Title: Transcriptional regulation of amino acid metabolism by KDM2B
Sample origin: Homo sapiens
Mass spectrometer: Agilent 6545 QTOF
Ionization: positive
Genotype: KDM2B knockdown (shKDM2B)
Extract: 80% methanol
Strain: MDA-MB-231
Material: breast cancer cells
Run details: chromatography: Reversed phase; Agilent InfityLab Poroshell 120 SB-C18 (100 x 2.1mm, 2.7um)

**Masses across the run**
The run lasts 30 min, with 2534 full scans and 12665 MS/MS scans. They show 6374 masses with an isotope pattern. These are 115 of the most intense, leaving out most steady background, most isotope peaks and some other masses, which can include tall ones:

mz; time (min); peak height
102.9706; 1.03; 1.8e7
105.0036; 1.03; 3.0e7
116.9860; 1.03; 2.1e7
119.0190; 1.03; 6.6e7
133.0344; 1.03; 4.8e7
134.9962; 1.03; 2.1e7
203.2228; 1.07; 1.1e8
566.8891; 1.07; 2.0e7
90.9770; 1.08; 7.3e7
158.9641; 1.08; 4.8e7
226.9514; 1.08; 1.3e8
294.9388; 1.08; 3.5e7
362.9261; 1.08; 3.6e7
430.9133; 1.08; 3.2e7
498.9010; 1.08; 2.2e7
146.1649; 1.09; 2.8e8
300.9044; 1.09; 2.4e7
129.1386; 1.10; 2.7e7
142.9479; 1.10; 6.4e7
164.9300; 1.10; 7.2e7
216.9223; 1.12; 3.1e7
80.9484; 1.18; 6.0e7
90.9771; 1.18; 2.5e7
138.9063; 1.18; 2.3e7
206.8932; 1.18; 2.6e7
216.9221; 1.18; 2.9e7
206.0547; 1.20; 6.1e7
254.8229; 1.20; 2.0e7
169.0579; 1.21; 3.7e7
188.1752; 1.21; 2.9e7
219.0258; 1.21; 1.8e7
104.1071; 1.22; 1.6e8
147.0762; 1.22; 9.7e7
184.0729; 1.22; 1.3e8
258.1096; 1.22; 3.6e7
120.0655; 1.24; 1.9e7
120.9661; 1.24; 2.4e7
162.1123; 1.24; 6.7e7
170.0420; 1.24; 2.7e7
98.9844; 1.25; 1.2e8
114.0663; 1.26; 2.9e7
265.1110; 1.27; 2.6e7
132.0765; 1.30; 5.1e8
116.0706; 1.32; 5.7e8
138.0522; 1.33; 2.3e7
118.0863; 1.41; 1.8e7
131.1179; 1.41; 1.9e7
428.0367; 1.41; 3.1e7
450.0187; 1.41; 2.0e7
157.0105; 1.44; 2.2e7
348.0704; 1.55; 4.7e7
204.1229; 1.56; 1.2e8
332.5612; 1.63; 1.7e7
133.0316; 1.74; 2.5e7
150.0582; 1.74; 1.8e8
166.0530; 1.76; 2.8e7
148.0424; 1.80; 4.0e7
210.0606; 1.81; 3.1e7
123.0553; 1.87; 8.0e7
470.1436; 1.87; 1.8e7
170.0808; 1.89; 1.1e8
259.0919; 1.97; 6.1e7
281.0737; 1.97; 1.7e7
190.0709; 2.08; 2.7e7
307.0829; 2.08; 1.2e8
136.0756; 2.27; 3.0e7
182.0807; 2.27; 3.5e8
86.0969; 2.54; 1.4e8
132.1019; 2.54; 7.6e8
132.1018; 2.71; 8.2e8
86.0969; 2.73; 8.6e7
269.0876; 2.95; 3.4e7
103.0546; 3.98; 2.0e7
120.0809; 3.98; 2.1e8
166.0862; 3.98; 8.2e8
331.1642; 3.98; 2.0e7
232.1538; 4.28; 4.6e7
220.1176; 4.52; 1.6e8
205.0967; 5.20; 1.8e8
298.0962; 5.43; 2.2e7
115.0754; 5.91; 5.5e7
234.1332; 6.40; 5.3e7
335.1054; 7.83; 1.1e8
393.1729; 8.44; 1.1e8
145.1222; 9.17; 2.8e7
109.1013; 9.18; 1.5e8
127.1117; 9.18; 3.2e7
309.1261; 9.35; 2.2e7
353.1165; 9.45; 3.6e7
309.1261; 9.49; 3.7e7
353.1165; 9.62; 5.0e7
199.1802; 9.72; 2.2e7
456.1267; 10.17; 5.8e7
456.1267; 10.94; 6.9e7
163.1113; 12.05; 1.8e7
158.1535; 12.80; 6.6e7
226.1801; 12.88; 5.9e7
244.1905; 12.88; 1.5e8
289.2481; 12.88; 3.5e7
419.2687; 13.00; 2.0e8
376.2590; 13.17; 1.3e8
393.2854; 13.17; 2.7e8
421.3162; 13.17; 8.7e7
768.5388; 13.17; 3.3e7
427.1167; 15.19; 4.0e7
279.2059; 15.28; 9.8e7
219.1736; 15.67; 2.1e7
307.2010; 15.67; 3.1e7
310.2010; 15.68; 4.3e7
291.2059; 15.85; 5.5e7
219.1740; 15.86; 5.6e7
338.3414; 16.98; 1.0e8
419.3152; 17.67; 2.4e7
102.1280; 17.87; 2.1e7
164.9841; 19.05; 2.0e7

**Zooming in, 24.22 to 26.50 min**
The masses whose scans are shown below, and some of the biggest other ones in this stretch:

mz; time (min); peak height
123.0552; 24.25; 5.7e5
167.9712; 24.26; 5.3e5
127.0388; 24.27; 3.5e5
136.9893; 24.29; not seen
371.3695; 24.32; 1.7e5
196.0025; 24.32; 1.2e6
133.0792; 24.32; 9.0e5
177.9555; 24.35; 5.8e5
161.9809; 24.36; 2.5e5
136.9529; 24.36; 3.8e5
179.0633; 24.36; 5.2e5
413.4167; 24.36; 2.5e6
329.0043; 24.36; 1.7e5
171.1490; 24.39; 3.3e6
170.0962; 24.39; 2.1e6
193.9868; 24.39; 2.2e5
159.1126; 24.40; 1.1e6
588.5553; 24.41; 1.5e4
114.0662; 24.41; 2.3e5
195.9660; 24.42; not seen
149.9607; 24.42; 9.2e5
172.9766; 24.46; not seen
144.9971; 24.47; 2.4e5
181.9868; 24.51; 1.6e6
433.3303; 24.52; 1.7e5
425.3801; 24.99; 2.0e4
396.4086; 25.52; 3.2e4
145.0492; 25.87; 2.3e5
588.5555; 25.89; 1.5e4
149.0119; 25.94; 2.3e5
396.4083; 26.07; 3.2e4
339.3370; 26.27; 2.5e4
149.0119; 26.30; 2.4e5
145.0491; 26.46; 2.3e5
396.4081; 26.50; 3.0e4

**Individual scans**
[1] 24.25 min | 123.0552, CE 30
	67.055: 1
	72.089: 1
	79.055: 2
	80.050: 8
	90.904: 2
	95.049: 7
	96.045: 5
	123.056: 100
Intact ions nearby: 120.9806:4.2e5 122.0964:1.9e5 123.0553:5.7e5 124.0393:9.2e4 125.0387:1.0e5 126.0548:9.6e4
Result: Tentatively Nicotinamide, NC(=O)c1cccnc1 (C6H6N2O, [M+H]+). Estimated probability 0.55. Class: Pyridines and derivatives.
Peaks: 123.056 = C6H7N2O+ (precursor); 96.045 = C5H6NO+ (HCN lost); 80.050 = C5H6N+ (HNCO lost); 67.055 = C5H7+ (CN2O lost)
Structure candidates for C6H6N2O [M+H]+, most likely first: Nicotinamide, NC(=O)c1cccnc1, p=55%; Isonicotinamide, NC(=O)c1ccncc1, p=5%; none of these, p=40%

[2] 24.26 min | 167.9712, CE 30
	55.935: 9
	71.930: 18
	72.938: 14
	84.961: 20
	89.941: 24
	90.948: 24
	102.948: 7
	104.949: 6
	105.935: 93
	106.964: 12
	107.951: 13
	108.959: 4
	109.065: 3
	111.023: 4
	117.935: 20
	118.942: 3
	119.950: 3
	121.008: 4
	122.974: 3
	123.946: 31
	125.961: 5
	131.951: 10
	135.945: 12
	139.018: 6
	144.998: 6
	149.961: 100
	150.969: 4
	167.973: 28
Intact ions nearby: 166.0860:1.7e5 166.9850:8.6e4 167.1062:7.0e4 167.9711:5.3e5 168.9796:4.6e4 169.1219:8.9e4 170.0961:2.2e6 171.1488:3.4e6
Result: Reads as inorganic or metal-containing ion. Estimated probability 0.80.

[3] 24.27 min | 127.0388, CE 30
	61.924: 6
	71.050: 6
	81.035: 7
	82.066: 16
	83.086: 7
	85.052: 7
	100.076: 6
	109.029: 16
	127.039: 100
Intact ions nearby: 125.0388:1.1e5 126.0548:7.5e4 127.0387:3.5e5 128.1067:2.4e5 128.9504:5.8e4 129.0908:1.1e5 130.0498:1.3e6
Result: Ion formula probably C6H7O3+.

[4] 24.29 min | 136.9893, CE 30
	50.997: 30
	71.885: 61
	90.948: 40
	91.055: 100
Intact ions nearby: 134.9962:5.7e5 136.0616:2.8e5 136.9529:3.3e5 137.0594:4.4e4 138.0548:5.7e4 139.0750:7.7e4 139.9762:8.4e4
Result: Reads as inorganic or metal-containing ion. A better scan would help confirm this. Estimated probability 0.78.

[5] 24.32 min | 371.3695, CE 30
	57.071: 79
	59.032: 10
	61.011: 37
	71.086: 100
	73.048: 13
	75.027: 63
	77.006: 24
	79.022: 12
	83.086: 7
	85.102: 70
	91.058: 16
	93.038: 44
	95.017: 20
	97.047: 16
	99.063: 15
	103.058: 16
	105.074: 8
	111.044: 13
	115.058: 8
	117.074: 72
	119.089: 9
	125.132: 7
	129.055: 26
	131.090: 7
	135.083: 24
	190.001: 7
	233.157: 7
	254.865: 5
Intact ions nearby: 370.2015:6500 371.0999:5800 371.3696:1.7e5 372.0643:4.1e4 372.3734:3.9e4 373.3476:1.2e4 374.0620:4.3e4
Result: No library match. Formula: undetermined. Fragments with one fitting formula: 129.055 C6H9O3+, 125.132 C9H17+, 111.044 C6H7O2+, 85.102 C6H13+, 83.086 C6H11+, 71.086 C5H11+.

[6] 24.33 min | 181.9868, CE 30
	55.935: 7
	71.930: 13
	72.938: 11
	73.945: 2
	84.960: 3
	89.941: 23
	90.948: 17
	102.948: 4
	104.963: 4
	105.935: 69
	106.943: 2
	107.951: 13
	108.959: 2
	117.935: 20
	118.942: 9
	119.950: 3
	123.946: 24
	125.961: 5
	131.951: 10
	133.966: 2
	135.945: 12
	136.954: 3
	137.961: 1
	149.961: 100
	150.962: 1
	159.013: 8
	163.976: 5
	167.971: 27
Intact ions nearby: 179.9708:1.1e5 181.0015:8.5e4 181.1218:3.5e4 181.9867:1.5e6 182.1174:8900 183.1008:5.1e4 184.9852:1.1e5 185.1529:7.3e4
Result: Reads as inorganic or metal-containing ion. Estimated probability 0.80.

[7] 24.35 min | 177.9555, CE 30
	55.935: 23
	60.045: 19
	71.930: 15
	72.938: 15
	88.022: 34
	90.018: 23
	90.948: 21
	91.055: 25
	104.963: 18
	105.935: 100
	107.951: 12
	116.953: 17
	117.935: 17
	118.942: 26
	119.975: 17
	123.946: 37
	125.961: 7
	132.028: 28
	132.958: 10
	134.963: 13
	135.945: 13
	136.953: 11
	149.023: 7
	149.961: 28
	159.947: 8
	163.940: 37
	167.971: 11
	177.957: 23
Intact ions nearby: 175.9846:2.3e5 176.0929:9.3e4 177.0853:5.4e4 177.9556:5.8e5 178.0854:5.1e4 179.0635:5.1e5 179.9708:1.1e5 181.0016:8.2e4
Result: Reads as inorganic or metal-containing ion. Estimated probability 0.80.

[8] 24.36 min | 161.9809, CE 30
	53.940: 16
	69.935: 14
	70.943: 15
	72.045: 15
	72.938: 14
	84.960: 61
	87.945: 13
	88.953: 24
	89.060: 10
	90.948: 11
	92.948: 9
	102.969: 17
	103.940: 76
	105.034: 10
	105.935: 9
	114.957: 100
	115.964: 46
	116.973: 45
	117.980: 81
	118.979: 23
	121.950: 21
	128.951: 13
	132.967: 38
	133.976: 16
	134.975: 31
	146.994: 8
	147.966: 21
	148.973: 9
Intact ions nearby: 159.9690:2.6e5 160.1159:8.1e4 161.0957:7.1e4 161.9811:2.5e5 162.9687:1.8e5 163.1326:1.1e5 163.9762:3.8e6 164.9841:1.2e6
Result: Reads as inorganic or metal-containing ion. Estimated probability 0.80.

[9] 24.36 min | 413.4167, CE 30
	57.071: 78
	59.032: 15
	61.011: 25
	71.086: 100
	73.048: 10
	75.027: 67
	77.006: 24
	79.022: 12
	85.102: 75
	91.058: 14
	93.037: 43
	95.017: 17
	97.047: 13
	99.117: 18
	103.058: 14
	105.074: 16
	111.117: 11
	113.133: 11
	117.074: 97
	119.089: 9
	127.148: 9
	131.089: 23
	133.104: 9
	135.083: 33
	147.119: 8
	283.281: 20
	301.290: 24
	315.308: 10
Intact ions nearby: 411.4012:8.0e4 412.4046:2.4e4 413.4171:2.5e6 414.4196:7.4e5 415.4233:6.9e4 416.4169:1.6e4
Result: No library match. Formula: undetermined. Fragments with one fitting formula: 113.133 C8H17+, 111.117 C8H15+, 99.117 C7H15+, 85.102 C6H13+, 71.086 C5H11+.

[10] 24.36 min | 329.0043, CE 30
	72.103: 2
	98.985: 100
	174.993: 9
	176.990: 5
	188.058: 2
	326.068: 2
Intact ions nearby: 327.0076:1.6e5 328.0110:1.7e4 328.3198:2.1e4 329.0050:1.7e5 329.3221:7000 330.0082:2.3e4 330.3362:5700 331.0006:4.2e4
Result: Ion formula probably C9H19Cl3O4P+. What was isolated is the M+2 isotope of that ion. Estimated probability 0.81.

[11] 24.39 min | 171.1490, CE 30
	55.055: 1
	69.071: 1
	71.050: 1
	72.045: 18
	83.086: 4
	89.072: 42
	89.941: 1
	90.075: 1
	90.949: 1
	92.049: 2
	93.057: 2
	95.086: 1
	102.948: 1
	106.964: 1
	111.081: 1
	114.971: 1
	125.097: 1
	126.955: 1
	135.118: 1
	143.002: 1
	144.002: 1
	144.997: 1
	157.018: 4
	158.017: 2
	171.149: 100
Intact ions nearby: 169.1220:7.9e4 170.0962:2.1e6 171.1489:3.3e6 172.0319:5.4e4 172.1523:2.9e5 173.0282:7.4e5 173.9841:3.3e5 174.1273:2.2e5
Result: Tentatively 3-Cyclohexyl-1,1-dimethylurea, CN(C)C(=O)NC1CCCCC1 (C9H18N2O, [M+H]+). Estimated probability 0.65.
Peaks: 171.149 = C9H19N2O+ (precursor); 92.049 = C6H6N+; 89.072 = C3H9N2O+ (C6H10 lost); 83.086 = C6H11+ (C3H8N2O lost); 72.045 = C3H6NO+ (C6H13N lost)
Structure candidates for C9H18N2O [M+H]+, most likely first: 3-Cyclohexyl-1,1-dimethylurea, CN(C)C(=O)NC1CCCCC1, p=65%; none of these, p=35%

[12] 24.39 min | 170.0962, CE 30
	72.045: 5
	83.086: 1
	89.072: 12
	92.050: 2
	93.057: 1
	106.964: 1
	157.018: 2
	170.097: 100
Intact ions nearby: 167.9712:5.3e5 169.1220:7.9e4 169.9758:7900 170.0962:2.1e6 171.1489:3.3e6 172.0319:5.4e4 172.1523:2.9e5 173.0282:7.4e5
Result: The ion is C12H12N+.

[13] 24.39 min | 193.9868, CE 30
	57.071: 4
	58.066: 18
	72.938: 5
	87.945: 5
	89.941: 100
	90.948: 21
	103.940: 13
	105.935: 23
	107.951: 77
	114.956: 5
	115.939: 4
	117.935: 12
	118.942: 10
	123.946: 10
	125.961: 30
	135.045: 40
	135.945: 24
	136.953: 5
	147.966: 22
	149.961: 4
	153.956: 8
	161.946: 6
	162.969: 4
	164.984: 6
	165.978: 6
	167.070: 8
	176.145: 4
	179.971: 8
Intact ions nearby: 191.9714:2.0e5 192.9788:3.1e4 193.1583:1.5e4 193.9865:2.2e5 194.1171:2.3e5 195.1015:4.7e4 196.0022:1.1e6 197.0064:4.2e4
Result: Reads as inorganic or metal-containing ion. Estimated probability 0.80. The spectrum may be mixed.

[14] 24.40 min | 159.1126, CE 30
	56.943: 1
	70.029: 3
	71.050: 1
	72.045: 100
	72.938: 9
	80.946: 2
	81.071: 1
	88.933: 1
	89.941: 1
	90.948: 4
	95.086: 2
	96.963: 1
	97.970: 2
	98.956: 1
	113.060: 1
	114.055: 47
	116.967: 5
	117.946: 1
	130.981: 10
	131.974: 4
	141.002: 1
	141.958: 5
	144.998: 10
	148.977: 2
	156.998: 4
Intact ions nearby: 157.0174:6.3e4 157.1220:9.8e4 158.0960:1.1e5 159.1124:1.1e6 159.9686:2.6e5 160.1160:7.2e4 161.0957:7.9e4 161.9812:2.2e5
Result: [M+H]+ of C7H14N2O2; a weak lead is N,N-dimethylmorpholine-4-carboxamide, CN(C)C(=O)N1CCOCC1 or something close to it. Estimated probability 0.51.
Peaks: 114.055 = C5H8NO2+ (C2H7N lost); 72.045 = C3H6NO+ (C4H9NO lost)
Structure candidates for C7H14N2O2 [M+H]+, most likely first: N,N-dimethylmorpholine-4-carboxamide, CN(C)C(=O)N1CCOCC1, p=48%; none of these, p=52%

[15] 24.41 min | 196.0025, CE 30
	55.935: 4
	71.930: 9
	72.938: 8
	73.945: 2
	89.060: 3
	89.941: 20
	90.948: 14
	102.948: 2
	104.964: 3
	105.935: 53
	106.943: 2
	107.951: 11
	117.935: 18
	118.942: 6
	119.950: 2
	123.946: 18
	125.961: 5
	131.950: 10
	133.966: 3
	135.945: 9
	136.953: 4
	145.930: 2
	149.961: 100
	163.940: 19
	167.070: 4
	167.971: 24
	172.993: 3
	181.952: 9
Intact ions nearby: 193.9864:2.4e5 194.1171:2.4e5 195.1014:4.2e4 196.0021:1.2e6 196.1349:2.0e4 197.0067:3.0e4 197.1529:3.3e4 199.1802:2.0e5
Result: Reads as inorganic or metal-containing ion. Estimated probability 0.80.

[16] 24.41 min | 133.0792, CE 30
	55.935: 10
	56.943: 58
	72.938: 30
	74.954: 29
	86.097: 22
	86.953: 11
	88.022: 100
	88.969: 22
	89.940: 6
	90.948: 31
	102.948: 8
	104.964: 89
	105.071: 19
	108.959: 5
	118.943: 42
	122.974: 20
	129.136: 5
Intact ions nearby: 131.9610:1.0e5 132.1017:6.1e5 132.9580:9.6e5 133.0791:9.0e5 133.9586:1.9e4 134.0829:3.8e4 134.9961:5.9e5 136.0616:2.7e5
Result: Ion formula probably C5H13N2S+. Much of the strong signal is not assigned to this ion. The spectrum may be mixed.

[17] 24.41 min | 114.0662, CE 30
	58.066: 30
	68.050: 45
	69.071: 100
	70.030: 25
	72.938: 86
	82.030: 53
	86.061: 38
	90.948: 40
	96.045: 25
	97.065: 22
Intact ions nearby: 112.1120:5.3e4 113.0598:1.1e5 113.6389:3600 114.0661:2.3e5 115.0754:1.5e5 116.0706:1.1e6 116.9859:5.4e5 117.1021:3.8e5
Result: Ion formula probably C4H8N3O+. The call may need more than this one scan.

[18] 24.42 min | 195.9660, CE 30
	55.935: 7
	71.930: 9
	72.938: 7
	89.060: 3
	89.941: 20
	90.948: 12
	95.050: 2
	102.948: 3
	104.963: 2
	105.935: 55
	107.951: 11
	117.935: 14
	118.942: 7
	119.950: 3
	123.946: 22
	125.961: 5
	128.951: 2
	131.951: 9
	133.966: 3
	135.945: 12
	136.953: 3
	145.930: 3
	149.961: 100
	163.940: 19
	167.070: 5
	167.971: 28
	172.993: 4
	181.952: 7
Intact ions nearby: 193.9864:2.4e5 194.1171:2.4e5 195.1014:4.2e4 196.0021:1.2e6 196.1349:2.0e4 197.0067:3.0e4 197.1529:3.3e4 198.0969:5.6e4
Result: Reads as inorganic or metal-containing ion. Estimated probability 0.80.

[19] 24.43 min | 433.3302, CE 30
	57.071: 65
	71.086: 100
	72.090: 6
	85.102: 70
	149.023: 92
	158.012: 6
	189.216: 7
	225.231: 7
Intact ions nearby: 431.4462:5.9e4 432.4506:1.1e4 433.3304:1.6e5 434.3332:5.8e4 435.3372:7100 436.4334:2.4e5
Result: Likely formula C27H44O4 ([M+H]+, ion C27H45O4+). Estimated probability 0.92.
Peaks: 149.023 = C8H5O3+; 85.102 = C6H13+; 71.086 = C5H11+; 57.071 = C4H9+
Structure candidates for C27H44O4 [M+H]+, most likely first: CC(C)CCCCCCCOC(=O)c1ccccc1C(=O)OCCCCCCC(C)C, p=14%; 2-O-decyl 1-O-nonyl benzene-1,2-dicarboxylate, CCCCCCCCCCOC(=O)c1ccccc1C(=O)OCCCCCCCCC, p=9%; none of these, p=77%

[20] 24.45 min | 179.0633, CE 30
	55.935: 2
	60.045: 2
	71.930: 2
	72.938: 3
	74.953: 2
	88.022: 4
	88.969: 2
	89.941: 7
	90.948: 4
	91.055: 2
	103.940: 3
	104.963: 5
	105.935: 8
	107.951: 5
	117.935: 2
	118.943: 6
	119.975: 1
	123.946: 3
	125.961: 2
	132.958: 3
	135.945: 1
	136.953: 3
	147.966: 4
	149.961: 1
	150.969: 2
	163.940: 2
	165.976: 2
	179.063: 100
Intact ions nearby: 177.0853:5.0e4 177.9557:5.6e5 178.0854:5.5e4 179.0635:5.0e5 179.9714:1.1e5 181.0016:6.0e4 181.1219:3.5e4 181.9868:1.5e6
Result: Reads as inorganic or metal-containing ion. Estimated probability 0.80.

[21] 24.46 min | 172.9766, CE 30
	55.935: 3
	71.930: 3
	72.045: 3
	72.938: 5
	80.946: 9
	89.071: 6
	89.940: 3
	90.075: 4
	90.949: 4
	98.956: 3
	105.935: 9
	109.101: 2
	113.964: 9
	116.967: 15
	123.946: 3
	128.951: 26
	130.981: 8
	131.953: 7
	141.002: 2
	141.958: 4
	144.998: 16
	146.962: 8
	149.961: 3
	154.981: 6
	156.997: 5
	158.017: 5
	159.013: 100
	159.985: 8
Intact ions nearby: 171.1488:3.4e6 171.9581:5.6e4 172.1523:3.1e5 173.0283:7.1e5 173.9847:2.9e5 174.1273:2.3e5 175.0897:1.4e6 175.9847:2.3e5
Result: Reads as inorganic or metal-containing ion. Estimated probability 0.80.

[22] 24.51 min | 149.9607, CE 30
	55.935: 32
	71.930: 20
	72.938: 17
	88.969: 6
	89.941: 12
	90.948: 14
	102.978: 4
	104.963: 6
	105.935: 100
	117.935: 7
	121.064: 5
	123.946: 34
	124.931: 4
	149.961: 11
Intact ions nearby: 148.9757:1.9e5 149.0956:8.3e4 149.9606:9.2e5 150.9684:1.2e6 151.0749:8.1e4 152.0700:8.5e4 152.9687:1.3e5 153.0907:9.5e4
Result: Reads as inorganic or metal-containing ion. Estimated probability 0.80.

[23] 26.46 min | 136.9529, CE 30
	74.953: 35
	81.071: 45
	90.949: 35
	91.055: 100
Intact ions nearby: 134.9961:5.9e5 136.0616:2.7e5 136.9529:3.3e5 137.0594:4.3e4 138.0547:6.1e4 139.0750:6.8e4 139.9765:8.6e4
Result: Probably not a sample metabolite as such: iron adduct ion, FeCH5O4+. A better scan would help confirm this. Estimated probability 0.93.

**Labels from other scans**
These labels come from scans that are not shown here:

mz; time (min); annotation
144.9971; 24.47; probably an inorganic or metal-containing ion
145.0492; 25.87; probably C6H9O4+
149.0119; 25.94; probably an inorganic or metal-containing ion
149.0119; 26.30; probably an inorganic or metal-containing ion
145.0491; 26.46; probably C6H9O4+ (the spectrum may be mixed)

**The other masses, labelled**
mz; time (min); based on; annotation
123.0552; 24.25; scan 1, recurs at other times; tentatively Nicotinamide, C6H6N2O [M+H]+ (perhaps background, or a peak's tail)
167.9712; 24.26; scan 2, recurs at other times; probably an inorganic or metal-containing ion (perhaps background, or a peak's tail)
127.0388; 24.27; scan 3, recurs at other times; tentatively C6H7O3+ (perhaps background, or a peak's tail)
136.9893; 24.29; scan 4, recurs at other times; probably an inorganic or metal-containing ion (not in the survey scan, so doubtful) (perhaps background, or a peak's tail)
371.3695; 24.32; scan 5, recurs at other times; unassigned (perhaps background, or a peak's tail)
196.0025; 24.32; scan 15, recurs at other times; probably an inorganic or metal-containing ion (perhaps background, or a peak's tail)
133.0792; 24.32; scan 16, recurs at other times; tentatively C5H13N2S+ (the spectrum may be mixed) (perhaps background, or a peak's tail)
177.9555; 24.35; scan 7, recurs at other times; probably an inorganic or metal-containing ion (perhaps background, or a peak's tail)
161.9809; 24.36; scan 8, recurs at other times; probably an inorganic or metal-containing ion (perhaps background, or a peak's tail)
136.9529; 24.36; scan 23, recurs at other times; probably an iron adduct ion (perhaps background, or a peak's tail)
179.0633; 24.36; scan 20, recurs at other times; probably an inorganic or metal-containing ion (perhaps background, or a peak's tail)
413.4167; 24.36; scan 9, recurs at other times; unassigned (perhaps background, or a peak's tail)
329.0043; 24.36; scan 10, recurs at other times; perhaps an isotope peak of C9H19Cl3O4P+ (perhaps background, or a peak's tail)
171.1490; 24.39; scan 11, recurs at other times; tentatively 3-Cyclohexyl-1,1-dimethylurea, C9H18N2O [M+H]+ (perhaps background, or a peak's tail)
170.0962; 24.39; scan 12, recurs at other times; probably C12H12N+ (perhaps background, or a peak's tail)
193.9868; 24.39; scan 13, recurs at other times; probably an inorganic or metal-containing ion (perhaps background, or a peak's tail)
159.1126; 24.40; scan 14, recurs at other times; tentatively N,N-dimethylmorpholine-4-carboxamide or an isomer, C7H14N2O2 [M+H]+ (perhaps background, or a peak's tail)
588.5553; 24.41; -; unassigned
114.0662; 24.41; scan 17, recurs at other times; tentatively C4H8N3O+ (perhaps background, or a peak's tail)
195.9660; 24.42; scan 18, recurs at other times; probably an inorganic or metal-containing ion (not in the survey scan, so doubtful) (perhaps background, or a peak's tail)
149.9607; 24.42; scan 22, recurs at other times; probably an inorganic or metal-containing ion (perhaps background, or a peak's tail)
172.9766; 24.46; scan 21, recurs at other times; probably an inorganic or metal-containing ion (not in the survey scan, so doubtful) (perhaps background, or a peak's tail)
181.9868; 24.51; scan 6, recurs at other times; probably an inorganic or metal-containing ion (perhaps background, or a peak's tail)
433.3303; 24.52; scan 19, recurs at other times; probably C27H44O4 [M+H]+ (perhaps background, or a peak's tail)
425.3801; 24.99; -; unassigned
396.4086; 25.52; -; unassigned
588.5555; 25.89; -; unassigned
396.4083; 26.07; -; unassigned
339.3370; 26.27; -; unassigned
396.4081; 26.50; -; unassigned